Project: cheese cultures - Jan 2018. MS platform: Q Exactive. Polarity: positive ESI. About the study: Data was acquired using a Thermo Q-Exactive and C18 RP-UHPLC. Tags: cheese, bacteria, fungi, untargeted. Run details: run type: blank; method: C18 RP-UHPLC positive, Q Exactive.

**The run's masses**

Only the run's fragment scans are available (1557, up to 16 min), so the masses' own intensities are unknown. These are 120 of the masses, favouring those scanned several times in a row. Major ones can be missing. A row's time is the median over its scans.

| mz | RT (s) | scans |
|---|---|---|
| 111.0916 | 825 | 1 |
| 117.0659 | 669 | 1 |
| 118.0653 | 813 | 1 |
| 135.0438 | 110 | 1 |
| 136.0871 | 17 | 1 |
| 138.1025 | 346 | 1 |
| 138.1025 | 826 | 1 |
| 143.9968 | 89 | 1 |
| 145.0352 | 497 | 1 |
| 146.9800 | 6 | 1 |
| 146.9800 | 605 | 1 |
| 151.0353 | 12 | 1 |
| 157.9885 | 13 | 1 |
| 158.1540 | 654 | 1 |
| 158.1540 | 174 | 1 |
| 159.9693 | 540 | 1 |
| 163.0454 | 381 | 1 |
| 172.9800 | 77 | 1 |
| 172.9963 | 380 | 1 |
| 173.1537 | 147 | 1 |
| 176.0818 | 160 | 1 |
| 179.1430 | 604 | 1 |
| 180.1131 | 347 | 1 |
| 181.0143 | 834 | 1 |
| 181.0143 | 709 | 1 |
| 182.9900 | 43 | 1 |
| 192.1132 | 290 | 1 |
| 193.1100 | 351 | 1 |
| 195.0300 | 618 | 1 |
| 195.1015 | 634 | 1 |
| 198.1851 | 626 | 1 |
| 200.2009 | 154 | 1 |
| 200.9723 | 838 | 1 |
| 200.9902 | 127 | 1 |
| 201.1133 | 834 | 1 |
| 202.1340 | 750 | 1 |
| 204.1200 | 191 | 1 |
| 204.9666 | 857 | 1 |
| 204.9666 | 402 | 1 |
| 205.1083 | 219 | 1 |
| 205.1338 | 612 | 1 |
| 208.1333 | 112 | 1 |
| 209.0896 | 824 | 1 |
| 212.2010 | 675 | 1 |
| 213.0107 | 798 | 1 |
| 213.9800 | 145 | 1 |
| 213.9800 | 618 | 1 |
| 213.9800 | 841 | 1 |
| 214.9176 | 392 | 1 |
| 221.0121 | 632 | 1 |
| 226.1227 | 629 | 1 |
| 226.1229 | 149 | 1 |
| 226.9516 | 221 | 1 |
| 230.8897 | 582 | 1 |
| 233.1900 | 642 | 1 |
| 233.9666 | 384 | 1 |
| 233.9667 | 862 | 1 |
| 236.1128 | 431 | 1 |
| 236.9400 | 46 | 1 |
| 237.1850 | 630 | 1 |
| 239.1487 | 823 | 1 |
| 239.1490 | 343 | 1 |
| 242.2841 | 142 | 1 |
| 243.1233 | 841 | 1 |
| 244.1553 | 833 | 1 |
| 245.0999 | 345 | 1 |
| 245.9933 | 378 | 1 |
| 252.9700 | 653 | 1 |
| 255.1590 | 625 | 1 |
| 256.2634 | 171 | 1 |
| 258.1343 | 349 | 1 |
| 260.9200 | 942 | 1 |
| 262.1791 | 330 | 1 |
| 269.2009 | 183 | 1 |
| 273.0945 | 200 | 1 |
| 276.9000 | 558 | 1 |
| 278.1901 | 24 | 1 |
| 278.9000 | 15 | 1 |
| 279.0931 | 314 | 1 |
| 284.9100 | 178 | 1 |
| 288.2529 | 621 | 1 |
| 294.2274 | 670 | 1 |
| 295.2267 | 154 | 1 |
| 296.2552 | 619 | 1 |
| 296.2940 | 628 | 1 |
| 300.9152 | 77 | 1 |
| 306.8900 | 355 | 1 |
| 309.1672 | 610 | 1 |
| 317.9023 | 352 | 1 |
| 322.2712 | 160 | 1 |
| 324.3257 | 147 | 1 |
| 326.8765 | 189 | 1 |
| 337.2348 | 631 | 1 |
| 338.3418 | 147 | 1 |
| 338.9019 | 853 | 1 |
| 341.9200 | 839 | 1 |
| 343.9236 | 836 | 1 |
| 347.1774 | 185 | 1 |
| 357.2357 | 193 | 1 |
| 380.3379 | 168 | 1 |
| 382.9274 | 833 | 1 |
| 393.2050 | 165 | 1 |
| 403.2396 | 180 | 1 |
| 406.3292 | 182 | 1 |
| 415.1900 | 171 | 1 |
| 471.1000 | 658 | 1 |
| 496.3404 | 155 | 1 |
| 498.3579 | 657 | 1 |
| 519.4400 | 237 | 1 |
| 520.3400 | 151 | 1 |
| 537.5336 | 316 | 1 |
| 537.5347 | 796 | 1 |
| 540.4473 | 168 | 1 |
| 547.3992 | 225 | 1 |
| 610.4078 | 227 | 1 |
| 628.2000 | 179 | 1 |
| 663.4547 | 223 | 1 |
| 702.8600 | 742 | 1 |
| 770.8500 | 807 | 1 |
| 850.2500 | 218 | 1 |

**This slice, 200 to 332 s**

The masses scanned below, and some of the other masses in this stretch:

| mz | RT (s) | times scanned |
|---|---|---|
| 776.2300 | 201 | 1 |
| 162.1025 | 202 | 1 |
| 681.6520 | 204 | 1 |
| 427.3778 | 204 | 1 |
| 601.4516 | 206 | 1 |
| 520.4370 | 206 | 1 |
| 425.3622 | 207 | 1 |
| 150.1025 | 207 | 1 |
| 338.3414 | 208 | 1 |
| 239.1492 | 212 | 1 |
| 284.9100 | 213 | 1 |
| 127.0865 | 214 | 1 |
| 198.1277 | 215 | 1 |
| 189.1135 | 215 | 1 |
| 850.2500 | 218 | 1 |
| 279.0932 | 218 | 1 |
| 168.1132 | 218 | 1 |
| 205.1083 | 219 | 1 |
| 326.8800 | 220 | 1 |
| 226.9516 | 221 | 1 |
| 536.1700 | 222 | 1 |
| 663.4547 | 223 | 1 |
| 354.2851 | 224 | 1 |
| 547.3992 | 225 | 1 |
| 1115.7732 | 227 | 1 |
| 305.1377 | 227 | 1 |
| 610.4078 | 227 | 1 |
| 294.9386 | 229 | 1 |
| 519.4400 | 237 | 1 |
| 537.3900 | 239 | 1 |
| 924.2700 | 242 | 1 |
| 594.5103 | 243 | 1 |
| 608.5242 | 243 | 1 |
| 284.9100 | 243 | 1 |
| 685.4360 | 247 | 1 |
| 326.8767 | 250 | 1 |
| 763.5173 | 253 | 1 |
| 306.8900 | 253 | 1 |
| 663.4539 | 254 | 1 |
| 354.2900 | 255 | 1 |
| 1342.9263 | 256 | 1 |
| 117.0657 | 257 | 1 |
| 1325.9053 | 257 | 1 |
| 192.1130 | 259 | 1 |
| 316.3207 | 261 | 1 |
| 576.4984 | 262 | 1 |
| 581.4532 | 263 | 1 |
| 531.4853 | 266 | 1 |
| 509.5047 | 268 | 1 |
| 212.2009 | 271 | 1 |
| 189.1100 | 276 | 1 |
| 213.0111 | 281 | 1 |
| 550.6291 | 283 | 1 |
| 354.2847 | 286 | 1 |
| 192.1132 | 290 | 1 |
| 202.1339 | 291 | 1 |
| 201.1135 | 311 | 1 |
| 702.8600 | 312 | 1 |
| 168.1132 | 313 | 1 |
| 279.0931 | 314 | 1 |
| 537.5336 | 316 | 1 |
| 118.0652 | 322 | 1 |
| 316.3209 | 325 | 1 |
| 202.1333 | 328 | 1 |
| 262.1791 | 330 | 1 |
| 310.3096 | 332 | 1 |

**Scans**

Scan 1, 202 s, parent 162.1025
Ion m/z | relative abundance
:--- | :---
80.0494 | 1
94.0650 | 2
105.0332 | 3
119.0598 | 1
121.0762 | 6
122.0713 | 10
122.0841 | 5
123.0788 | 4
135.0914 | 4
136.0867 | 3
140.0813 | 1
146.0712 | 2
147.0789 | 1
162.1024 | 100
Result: Composition C9H12N3+; not identified further.
Peak assignments:
  80.0494: C5H6N+ loss of C4H6N2
  94.0650: C6H8N+ loss of C3H4N2
  119.0598: C7H7N2+ loss of C2H5N
  121.0762: C7H9N2+ loss of C2H3N
  122.0713: C6H8N3+ loss of C3H4
  122.0841: C7H10N2+•
  123.0788: C6H9N3+•
  135.0914: C8H11N2+ loss of HCN
  136.0867: C7H10N3+ loss of C2H2
  146.0712: C8H8N3+ loss of CH4
  162.1024: C9H12N3+ (precursor)

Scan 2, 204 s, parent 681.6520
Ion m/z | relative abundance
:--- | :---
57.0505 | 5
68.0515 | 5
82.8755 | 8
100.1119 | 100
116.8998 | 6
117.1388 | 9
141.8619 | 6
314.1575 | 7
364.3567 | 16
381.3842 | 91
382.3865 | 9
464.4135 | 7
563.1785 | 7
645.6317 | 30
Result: [M+H]+ of C42H84N2O4; a weak lead is CCCCCCC(O)CCCCCCCCCCC(=O)NCCCCCCNC(=O)CCCCCCCCCCC(O)CCCCCC or something close to it. Likely class: Fatty Acyls.
Peak assignments:
  100.1119: C6H14N+
  117.1388: C6H17N2+
  364.3567: C24H46NO+
  381.3842: C24H49N2O+
  645.6317: C42H81N2O2+ loss of 2 H2O

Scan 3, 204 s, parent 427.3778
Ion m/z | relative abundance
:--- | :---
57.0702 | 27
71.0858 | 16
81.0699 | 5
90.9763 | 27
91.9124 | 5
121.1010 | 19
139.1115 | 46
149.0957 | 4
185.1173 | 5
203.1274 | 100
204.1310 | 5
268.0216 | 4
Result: C26H51O4+; most likely C26H50O4 as [M+H]+. No structure assigned.
Peak assignments:
  57.0702: C4H9+
  71.0858: C5H11+
  81.0699: C6H9+
  121.1010: C9H13+
  139.1115: C9H15O+
  149.0957: C10H13O+
  185.1173: C10H17O3+
  203.1274: C10H19O4+

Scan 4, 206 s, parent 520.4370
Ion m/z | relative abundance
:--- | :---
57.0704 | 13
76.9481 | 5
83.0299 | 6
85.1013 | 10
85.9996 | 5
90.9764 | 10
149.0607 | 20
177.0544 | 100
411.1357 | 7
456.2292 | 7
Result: C32H58NO4+; most likely C32H54O4 as [M+NH4]+. No structure assigned.
Peak assignments:
  57.0704: C4H9+
  85.1013: C6H13+
  177.0544: C10H9O3+

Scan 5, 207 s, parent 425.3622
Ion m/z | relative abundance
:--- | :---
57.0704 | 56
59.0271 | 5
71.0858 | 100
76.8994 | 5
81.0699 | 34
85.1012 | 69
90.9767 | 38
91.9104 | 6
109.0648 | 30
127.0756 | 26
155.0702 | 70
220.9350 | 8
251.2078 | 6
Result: [M+H]+, C26H48O4, CC(C)CCCCCCOC(=O)C1CCCCC1C(=O)OCCCCCCC(C)C, DINCH [level 2] Stereochemistry is not determined.
Peak assignments:
  57.0704: C4H9+ (piece *CC(C)C)
  71.0858: C5H11+ (piece *CCC(C)C)
  81.0699: C6H9+
  85.1012: C6H13+ (piece *CCCC(C)C)
  109.0648: C7H9O+
  127.0756: C7H11O2+
  155.0702: C8H11O3+

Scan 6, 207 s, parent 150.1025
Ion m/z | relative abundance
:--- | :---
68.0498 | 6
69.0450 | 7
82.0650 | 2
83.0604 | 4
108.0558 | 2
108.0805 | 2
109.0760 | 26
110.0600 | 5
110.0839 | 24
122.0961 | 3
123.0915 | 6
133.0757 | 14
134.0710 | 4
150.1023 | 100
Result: Composition C8H12N3+; not identified further.
Peak assignments:
  68.0498: C4H6N+ loss of C4H6N2
  69.0450: C3H5N2+ loss of C5H7N
  82.0650: C5H8N+ loss of C3H4N2
  83.0604: C4H7N2+ loss of C4H5N
  108.0558: C5H6N3+ loss of C3H6
  108.0805: C7H10N+ loss of CH2N2
  109.0760: C6H9N2+ loss of C2H3N
  123.0915: C7H11N2+ loss of HCN
  133.0757: C8H9N2+ loss of NH3
  134.0710: C7H8N3+ loss of CH4
  150.1023: C8H12N3+ (precursor)

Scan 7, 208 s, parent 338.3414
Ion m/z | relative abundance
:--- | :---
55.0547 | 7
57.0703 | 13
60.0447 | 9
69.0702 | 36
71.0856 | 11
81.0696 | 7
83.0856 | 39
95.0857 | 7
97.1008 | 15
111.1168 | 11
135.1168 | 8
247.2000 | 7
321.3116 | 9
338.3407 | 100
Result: Composition C22H44NO+; not identified further.
Peak assignments:
  55.0547: C4H7+
  57.0703: C4H9+
  60.0447: C2H6NO+
  69.0702: C5H9+
  71.0856: C5H11+
  81.0696: C6H9+
  83.0856: C6H11+
  95.0857: C7H11+
  97.1008: C7H13+
  111.1168: C8H15+
  135.1168: C10H15+
  338.3407: C22H44NO+ (precursor)

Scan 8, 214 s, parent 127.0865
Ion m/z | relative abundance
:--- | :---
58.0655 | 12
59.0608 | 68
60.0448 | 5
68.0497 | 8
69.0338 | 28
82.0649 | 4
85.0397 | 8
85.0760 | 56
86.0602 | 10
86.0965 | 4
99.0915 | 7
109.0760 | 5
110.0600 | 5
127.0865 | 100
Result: Composition C6H11N2O+; not identified further.
Peak assignments:
  58.0655: C3H8N+ loss of C3H3NO
  59.0608: C2H7N2+ loss of C4H4O
  60.0448: C2H6NO+ loss of C4H5N
  68.0497: C4H6N+ loss of C2H5NO
  69.0338: C4H5O+ loss of C2H6N2
  82.0649: C5H8N+ loss of CH3NO
  85.0397: C3H5N2O+ loss of C3H6
  85.0760: C4H9N2+ loss of C2H2O
  86.0602: C4H8NO+ loss of C2H3N
  99.0915: C5H11N2+ loss of CO
  109.0760: C6H9N2+ loss of H2O
  110.0600: C6H8NO+ loss of NH3
  127.0865: C6H11N2O+ (precursor)

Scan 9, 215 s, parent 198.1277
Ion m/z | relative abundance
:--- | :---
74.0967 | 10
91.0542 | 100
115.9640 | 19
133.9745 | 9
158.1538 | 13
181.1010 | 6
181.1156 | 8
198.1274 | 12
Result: Composition C14H16N+; not identified further.
Peak assignments:
  91.0542: C7H7+
  181.1010: C14H13+ loss of NH3
  198.1274: C14H16N+ (precursor)

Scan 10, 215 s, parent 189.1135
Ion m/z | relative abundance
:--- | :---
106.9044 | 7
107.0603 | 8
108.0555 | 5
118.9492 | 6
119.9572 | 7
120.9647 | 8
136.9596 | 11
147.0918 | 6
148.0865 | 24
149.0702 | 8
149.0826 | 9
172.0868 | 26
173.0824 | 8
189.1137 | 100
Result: Composition C10H13N4+; not identified further.
Peak assignments:
  107.0603: C6H7N2+ loss of C4H6N2
  108.0555: C5H6N3+ loss of C5H7N
  147.0918: C9H11N2+ loss of CH2N2
  148.0865: C8H10N3+ loss of C2H3N
  149.0826: C7H9N4+ loss of C3H4
  172.0868: C10H10N3+ loss of NH3
  173.0824: C9H9N4+ loss of CH4
  189.1137: C10H13N4+ (precursor)

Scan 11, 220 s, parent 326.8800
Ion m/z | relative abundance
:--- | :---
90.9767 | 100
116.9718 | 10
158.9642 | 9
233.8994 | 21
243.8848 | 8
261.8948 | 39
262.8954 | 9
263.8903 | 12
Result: Reads as inorganic or metal-containing ion.

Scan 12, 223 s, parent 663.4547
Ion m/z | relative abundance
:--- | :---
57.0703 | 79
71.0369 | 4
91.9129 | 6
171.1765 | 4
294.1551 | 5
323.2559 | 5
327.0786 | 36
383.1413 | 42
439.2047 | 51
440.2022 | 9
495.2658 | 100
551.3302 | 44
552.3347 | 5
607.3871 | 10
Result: Likely Tris(2,4-di-tert-butylphenyl)phosphate, CC(C)(C)c1ccc(OP(=O)(Oc2ccc(C(C)(C)C)cc2C(C)(C)C)Oc2ccc(C(C)(C)C)cc2C(C)(C)C)c(C(C)(C)C)c1 or a close isomer (C42H63O4P, [M+H]+).
Possible structures for C42H63O4P [M+H]+ (probability):
  0.30 Tris(2,4-di-tert-butylphenyl)phosphate, CC(C)(C)c1ccc(OP(=O)(Oc2ccc(C(C)(C)C)cc2C(C)(C)C)Oc2ccc(C(C)(C)C)cc2C(C)(C)C)c(C(C)(C)C)c1
  0.05 tris(3,5-ditert-butylphenyl) phosphate, CC(C)(C)c1cc(OP(=O)(Oc2cc(C(C)(C)C)cc(C(C)(C)C)c2)Oc2cc(C(C)(C)C)cc(C(C)(C)C)c2)cc(C(C)(C)C)c1
  0.05 tris[2-(2,4,4-trimethylpentan-2-yl)phenyl] phosphate, CC(C)(C)CC(C)(C)c1ccccc1OP(=O)(Oc1ccccc1C(C)(C)CC(C)(C)C)Oc1ccccc1C(C)(C)CC(C)(C)C
  0.60 not listed
Peak assignments:
  57.0703: C4H9+
  383.1413: C22H24O4P+
  439.2047: C26H32O4P+
  495.2658: C30H40O4P+
  551.3302: C34H48O4P+
  607.3871: C38H56O4P+ loss of C4H8

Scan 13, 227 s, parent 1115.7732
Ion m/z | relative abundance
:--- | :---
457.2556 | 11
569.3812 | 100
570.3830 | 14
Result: Tentative composition C66H108NaO12+. Much of the strong signal is not assigned to this ion.

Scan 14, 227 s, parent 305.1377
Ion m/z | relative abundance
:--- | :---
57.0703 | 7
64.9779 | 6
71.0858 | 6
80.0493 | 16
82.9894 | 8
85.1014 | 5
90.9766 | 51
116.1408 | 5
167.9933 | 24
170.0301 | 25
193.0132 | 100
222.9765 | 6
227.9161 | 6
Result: Not annotated.

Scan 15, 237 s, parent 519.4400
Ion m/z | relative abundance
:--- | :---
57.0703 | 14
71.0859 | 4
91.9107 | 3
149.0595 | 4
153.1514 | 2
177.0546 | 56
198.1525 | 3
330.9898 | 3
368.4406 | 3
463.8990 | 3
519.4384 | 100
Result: Not annotated.

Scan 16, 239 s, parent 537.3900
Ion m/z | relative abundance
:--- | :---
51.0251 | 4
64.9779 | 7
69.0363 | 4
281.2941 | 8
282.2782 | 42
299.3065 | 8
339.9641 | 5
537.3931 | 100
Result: Candidate ion formulas, none certain: C30H53N2O6+, score 0.16.

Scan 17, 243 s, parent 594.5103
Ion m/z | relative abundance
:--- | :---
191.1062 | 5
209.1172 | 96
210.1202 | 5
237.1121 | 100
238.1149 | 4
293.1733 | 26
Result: Candidate ion formulas, none certain: C36H68NO5+, score 0.75. Top candidate: [M+NH4]+ of C36H64O5. Assuming C36H68NO5+: fragments: 293.1733 C17H25O4+, 237.1121 C13H17O4+, 209.1172 C12H17O3+, 191.1062 C12H15O2+.

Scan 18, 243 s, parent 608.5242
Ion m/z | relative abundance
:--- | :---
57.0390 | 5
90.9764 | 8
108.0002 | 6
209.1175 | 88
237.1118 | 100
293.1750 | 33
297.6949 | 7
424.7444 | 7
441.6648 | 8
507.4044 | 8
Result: Tentative composition C37H70NO5+.
Peak assignments:
  209.1175: C12H17O3+
  237.1118: C13H17O4+
  293.1750: C17H25O4+
  507.4044: C31H55O5+

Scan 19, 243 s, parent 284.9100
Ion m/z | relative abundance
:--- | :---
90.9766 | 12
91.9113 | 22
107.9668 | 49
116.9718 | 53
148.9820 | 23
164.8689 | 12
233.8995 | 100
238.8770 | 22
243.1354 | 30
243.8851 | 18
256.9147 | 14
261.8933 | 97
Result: Reads as inorganic or metal-containing ion.

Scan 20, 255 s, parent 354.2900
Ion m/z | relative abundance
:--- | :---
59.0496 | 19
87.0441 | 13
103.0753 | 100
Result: Unknown.

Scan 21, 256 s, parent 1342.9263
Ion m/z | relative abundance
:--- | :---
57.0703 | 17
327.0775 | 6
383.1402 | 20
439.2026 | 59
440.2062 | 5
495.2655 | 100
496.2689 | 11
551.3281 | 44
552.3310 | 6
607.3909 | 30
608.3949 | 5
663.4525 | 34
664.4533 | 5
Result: Likely Tris(2,4-di-tert-butylphenyl)phosphate, CC(C)(C)c1ccc(OP(=O)(Oc2ccc(C(C)(C)C)cc2C(C)(C)C)Oc2ccc(C(C)(C)C)cc2C(C)(C)C)c(C(C)(C)C)c1 (C42H63O4P, [2M+NH4]+). This ion alone may not settle the call.
Peak assignments:
  57.0703: C4H9+ (piece *C(C)(C)C)

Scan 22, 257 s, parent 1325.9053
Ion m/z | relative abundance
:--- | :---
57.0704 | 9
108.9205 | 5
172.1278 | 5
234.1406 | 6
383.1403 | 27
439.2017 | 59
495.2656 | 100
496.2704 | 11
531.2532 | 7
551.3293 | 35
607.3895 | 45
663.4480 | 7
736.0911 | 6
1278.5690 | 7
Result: Elutes with scan 21, and together they fit one molecule, C42H63O4P, as [2M+NH4]+ there and [2M+H]+ here. Likely Tris(2,4-di-tert-butylphenyl)phosphate, CC(C)(C)c1ccc(OP(=O)(Oc2ccc(C(C)(C)C)cc2C(C)(C)C)Oc2ccc(C(C)(C)C)cc2C(C)(C)C)c(C(C)(C)C)c1 (C42H63O4P, [2M+H]+). This ion alone may not settle the call.
Peak assignments:
  57.0704: C4H9+ (piece *C(C)(C)C)

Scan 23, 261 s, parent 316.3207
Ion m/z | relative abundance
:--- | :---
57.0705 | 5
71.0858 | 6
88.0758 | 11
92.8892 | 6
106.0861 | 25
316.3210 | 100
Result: Composition C19H42NO2+; not identified further.
Peak assignments:
  57.0705: C4H9+
  71.0858: C5H11+
  88.0758: C4H10NO+
  106.0861: C4H12NO2+
  316.3210: C19H42NO2+ (precursor)

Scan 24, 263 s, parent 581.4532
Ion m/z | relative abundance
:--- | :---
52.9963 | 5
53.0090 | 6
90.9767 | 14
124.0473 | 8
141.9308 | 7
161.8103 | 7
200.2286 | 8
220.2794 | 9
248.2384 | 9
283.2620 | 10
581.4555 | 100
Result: Composition C36H62NaO4+; not identified further. This ion alone may not settle the call.

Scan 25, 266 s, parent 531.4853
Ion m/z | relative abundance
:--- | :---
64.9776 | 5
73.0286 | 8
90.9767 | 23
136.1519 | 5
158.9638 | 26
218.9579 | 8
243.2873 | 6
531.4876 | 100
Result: Composition C32H64N2NaO2+; not identified further. This ion alone may not settle the call.

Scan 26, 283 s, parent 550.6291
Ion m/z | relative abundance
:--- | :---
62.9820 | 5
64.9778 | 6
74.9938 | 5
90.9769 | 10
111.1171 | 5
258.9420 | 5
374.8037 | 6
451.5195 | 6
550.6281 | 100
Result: Tentative composition C38H80N+.

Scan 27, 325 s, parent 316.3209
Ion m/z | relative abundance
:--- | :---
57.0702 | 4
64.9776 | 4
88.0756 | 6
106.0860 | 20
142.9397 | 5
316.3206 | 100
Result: Composition C19H42NO2+; not identified further.
Peak assignments:
  57.0702: C4H9+
  88.0756: C4H10NO+
  106.0860: C4H12NO2+
  316.3206: C19H42NO2+ (precursor)

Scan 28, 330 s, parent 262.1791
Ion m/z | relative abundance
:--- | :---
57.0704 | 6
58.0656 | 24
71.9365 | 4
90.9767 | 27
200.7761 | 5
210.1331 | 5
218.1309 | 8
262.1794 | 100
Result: Composition C16H24NO2+; not identified further. This scan alone may not settle the call.

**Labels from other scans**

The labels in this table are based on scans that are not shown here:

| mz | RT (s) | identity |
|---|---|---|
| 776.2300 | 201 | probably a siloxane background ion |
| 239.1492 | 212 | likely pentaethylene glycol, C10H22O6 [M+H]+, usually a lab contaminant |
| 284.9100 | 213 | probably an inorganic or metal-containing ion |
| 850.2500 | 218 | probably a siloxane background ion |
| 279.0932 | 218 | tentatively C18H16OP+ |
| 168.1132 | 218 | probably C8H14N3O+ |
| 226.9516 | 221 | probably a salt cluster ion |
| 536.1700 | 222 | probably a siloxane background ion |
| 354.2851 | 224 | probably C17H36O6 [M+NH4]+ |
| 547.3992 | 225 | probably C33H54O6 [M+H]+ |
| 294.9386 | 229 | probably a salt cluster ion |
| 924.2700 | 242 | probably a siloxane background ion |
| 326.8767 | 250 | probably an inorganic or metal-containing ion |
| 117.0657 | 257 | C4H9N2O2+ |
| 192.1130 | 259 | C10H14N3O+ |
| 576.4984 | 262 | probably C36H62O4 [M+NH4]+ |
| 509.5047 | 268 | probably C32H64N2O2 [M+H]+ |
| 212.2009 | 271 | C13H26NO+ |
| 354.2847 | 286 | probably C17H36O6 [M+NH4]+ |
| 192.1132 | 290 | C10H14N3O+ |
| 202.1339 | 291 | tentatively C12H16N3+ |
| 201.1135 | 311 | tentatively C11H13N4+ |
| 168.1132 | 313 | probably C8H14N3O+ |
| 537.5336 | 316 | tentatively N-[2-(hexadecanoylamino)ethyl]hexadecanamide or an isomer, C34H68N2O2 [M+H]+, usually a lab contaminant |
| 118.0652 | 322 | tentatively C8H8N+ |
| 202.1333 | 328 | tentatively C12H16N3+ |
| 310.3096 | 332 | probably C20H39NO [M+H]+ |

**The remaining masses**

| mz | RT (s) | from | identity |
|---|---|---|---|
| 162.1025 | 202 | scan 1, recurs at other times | C9H12N3+ (perhaps background, or a peak's tail) |
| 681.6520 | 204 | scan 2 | tentatively CCCCCCC(O)CCCCCCCCCCC(=O)NCCCCCCNC(=O)CCCCCCCCCCC(O)CCCCCC or an isomer, C42H84N2O4 [M+H]+, usually a lab contaminant |
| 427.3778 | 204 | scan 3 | probably C26H50O4 [M+H]+ |
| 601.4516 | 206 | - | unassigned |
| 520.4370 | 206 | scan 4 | probably C32H54O4 [M+NH4]+ |
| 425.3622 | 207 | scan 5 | putatively DINCH, C26H48O4 [M+H]+, usually a lab contaminant |
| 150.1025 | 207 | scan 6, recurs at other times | C8H12N3+ (perhaps background, or a peak's tail) |
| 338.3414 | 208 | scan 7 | C22H44NO+ |
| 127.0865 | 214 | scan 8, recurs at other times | C6H11N2O+ (perhaps background, or a peak's tail) |
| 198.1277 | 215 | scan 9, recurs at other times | C14H16N+ (perhaps background, or a peak's tail) |
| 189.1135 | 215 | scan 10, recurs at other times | C10H13N4+ (perhaps background, or a peak's tail) |
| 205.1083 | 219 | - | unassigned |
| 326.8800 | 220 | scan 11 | probably an inorganic or metal-containing ion |
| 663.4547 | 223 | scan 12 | likely Tris(2,4-di-tert-butylphenyl)phosphate or an isomer, C42H63O4P [M+H]+, usually a lab contaminant |
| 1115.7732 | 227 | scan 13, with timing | probably [2M+Na]+ of the molecule that gives 547.3992 (C33H54O6) |
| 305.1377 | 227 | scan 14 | unassigned |
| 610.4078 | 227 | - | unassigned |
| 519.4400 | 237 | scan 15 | unassigned |
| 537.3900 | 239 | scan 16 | unassigned |
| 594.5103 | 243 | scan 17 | unassigned |
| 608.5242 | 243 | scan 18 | tentatively C37H70NO5+ |
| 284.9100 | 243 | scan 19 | probably an inorganic or metal-containing ion |
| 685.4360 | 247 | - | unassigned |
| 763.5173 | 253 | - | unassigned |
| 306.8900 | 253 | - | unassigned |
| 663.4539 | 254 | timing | probably [M+H]+ of the molecule that gives 1325.9053 (likely Tris(2,4-di-tert-butylphenyl)phosphate), usually a lab contaminant |
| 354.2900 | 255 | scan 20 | unassigned |
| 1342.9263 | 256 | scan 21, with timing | probably [2M+NH4]+ of the molecule that gives 1325.9053 (likely Tris(2,4-di-tert-butylphenyl)phosphate), usually a lab contaminant |
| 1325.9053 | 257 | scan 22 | likely Tris(2,4-di-tert-butylphenyl)phosphate, C42H63O4P [2M+H]+, usually a lab contaminant |
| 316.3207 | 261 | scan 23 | C19H42NO2+ |
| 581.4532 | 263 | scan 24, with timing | probably [M+Na]+ of the molecule that gives 576.4984 (C36H62O4) |
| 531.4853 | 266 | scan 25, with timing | probably [M+Na]+ of the molecule that gives 509.5047 (C32H64N2O2) |
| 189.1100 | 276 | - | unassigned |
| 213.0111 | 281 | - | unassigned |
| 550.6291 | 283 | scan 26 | tentatively C38H80N+ |
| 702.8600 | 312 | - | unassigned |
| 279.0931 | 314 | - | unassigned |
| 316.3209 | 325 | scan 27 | C19H42NO2+ |
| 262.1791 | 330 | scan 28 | probably C16H24NO2+ |

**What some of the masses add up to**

- At 225 s, 2 masses probably come from one molecule, C33H54O6: 547.3992 [M+H]+ and 1115.7732 [2M+Na]+.
- At 257 s, 3 masses probably come from one molecule, likely Tris(2,4-di-tert-butylphenyl)phosphate (C42H63O4P), usually a lab contaminant: 1325.9053 [2M+H]+, 663.4539 [M+H]+ and 1342.9263 [2M+NH4]+.
- At 262 s, 2 masses probably come from one molecule, C36H62O4: 576.4984 [M+NH4]+ and 581.4532 [M+Na]+.
- At 268 s, 2 masses probably come from one molecule, C32H64N2O2: 509.5047 [M+H]+ and 531.4853 [M+Na]+.